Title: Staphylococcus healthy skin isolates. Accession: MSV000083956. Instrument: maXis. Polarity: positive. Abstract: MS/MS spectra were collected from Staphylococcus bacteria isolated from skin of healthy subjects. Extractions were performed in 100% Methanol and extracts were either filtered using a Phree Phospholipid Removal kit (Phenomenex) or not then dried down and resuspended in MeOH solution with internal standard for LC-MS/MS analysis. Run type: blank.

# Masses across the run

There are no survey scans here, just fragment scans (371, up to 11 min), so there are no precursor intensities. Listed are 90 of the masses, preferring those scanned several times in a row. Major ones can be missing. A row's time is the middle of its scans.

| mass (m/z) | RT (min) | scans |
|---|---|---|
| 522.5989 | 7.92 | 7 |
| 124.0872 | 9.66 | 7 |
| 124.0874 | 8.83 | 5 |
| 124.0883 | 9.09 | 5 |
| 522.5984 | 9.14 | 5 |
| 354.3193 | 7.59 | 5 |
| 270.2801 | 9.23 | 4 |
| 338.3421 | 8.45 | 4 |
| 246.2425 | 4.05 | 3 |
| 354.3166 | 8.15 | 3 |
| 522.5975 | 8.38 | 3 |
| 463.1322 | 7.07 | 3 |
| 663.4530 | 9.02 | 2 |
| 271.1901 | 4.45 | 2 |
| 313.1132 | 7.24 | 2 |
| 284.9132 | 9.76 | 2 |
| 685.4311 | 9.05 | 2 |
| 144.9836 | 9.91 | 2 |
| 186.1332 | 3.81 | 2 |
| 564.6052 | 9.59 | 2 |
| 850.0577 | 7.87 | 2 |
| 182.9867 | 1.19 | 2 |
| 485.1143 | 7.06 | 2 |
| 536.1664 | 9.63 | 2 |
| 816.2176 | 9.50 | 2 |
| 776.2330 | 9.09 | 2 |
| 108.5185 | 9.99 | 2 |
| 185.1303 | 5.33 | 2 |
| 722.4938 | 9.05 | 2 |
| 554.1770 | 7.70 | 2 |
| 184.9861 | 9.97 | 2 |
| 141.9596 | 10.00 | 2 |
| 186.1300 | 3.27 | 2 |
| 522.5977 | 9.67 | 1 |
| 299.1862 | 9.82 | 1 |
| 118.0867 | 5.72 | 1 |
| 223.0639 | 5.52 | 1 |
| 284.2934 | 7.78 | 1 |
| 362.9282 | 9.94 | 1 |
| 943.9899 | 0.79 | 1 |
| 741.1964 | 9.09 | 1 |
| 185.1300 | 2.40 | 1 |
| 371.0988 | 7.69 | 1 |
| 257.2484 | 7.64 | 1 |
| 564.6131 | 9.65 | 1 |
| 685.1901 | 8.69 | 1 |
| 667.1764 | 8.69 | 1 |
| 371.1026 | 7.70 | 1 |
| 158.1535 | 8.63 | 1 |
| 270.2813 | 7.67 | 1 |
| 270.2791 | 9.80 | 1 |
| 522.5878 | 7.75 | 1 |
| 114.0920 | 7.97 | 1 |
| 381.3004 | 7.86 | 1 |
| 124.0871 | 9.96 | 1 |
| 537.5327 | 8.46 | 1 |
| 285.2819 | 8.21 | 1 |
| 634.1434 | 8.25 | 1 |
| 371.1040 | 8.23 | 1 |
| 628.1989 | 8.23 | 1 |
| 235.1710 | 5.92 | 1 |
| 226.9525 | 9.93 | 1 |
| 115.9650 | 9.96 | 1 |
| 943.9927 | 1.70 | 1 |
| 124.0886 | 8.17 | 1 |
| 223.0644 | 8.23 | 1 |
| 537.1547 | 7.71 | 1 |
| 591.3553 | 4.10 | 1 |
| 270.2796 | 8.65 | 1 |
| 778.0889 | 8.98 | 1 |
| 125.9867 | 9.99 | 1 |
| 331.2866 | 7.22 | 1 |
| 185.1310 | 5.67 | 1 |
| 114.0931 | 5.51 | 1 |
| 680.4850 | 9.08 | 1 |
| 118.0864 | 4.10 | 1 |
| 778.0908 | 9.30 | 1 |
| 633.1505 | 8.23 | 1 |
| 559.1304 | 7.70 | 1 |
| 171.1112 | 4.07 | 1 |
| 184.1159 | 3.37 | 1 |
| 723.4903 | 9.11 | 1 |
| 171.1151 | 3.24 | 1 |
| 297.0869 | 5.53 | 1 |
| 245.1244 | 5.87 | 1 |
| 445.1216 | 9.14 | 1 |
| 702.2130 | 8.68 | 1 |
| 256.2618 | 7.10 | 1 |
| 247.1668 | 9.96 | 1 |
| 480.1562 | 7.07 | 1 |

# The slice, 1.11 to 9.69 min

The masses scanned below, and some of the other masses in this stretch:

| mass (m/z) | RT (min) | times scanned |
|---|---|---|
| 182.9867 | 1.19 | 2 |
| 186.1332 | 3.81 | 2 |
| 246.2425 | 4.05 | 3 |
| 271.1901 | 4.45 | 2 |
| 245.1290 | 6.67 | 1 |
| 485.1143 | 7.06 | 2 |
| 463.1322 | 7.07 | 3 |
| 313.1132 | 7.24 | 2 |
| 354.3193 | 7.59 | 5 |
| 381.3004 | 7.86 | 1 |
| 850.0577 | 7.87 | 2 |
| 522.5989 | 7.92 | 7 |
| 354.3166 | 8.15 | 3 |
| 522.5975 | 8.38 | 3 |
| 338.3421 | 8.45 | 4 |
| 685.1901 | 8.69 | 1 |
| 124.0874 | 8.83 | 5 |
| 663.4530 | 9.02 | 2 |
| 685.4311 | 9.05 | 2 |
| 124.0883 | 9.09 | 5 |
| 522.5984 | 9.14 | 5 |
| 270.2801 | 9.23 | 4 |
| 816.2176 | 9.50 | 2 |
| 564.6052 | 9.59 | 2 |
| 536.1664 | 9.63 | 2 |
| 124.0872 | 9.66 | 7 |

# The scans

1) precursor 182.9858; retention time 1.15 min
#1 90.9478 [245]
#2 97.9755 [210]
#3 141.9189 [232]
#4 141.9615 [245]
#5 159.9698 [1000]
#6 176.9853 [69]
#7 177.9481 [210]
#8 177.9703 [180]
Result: Likely inorganic or metal-containing ion. Estimated probability 0.80.

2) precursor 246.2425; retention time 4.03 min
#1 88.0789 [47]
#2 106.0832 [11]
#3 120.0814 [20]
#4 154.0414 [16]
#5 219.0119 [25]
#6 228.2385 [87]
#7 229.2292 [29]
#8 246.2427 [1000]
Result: Composition C14H32NO2+; not identified further. A better scan would help confirm this.

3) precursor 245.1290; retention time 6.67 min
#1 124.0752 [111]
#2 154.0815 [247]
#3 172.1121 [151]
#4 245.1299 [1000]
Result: Tentative composition C14H17N2O2+. A better scan would help confirm this. Estimated probability 0.72.
Fragment ions:
- m/z 124.0752 C7H10NO+
- m/z 172.1121 C12H14N+
- m/z 245.1299 C14H17N2O2+ (precursor)

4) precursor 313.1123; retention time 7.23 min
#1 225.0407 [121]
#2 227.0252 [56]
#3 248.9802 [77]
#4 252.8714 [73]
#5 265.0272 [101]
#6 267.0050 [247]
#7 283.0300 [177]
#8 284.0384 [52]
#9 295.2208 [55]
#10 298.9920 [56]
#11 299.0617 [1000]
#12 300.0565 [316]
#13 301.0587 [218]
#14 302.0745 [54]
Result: Likely siloxane background ion. Estimated probability 0.95.

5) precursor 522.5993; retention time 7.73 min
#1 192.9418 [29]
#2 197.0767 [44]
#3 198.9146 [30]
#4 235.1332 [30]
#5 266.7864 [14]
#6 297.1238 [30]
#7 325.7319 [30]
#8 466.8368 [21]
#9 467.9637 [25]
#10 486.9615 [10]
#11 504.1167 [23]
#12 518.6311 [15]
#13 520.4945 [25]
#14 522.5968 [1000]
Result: Tentative composition C36H76N+. A better scan would help confirm this.

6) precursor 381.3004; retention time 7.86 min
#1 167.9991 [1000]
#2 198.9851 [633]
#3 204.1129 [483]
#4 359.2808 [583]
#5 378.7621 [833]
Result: Tentative composition C21H42NaO4+. This ion alone may not settle the call.

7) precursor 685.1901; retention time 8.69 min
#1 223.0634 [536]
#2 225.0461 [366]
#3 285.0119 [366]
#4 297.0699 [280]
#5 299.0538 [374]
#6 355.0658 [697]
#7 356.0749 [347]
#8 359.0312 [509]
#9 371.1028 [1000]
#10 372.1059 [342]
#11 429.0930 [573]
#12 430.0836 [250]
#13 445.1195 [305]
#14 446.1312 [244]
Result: Likely siloxane background ion. Estimated probability 0.95.

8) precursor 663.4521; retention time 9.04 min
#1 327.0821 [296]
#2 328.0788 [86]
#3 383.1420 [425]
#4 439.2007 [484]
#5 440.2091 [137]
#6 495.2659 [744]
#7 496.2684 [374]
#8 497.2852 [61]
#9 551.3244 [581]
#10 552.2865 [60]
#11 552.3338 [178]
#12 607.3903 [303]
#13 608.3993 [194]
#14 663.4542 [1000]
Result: Level 3: C42H63O4P | [M+H]+ | Tris(2,4-di-tert-butylphenyl)phosphate or isomer | CC(C)(C)c1ccc(OP(=O)(Oc2ccc(C(C)(C)C)cc2C(C)(C)C)Oc2ccc(C(C)(C)C)cc2C(C)(C)C)c(C(C)(C)C)c1. (Organic acids and derivatives / Organic phosphoric acids and derivatives).
Fragment ions:
- m/z 383.1420 C22H24O4P+
- m/z 439.2007 C26H32O4P+
- m/z 495.2659 C30H40O4P+
- m/z 551.3244 C34H48O4P+
- m/z 607.3903 C38H56O4P+
- m/z 663.4542 C42H64O4P+ (precursor)

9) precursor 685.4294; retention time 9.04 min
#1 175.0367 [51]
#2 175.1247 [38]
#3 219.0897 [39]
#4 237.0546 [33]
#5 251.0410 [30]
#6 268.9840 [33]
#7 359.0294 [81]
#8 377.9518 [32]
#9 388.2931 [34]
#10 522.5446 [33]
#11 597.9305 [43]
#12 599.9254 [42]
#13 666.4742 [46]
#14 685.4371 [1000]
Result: Elutes with scan 8, and together they fit one molecule, C42H63O4P, as [M+H]+ there and [M+Na]+ here. The ion is then C42H63NaO4P+.

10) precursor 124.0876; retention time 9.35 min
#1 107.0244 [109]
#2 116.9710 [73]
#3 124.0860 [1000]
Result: Tentative composition C6H10N3+. Possibly formed in the source.

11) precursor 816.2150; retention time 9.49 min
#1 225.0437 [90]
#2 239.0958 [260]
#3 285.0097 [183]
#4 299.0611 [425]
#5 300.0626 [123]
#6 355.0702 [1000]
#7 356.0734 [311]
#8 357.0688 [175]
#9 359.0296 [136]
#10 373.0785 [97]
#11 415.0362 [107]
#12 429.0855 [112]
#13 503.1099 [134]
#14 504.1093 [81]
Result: Likely siloxane background ion. Estimated probability 0.95.

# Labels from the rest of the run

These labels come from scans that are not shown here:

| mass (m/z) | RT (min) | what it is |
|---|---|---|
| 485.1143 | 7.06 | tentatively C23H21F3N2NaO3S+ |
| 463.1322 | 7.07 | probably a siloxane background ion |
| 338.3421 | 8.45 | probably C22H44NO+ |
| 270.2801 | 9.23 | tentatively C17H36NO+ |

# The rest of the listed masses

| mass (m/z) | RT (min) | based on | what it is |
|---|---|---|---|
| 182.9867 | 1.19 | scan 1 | probably an inorganic or metal-containing ion |
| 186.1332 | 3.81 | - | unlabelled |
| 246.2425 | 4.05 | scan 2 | probably C14H32NO2+ |
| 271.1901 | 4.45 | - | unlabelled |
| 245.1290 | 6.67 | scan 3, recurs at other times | tentatively C14H17N2O2+ (perhaps background, or a peak's tail) |
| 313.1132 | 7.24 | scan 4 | probably a siloxane background ion |
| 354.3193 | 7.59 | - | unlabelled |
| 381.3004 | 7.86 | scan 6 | tentatively C21H42NaO4+ |
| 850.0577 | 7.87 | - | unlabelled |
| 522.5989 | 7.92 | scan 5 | tentatively C36H76N+ |
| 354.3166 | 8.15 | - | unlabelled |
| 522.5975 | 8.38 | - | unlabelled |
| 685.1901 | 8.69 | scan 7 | probably a siloxane background ion |
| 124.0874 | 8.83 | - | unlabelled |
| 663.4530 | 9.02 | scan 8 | tentatively Tris(2,4-di-tert-butylphenyl)phosphate or an isomer, C42H63O4P [M+H]+, usually a lab contaminant |
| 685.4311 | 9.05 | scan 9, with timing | probably [M+Na]+ of the molecule that gives 663.4530 (tentatively Tris(2,4-di-tert-butylphenyl)phosphate or an isomer), usually a lab contaminant |
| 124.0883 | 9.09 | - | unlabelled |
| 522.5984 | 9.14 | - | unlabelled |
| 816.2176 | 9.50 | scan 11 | probably a siloxane background ion |
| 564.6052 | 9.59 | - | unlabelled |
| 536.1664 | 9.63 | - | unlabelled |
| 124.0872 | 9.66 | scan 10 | tentatively C6H10N3+ |

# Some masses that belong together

- At 9.02 min, 2 masses probably come from one molecule, tentatively Tris(2,4-di-tert-butylphenyl)phosphate or an isomer (C42H63O4P), usually a lab contaminant: 663.4530 [M+H]+ and 685.4311 [M+Na]+.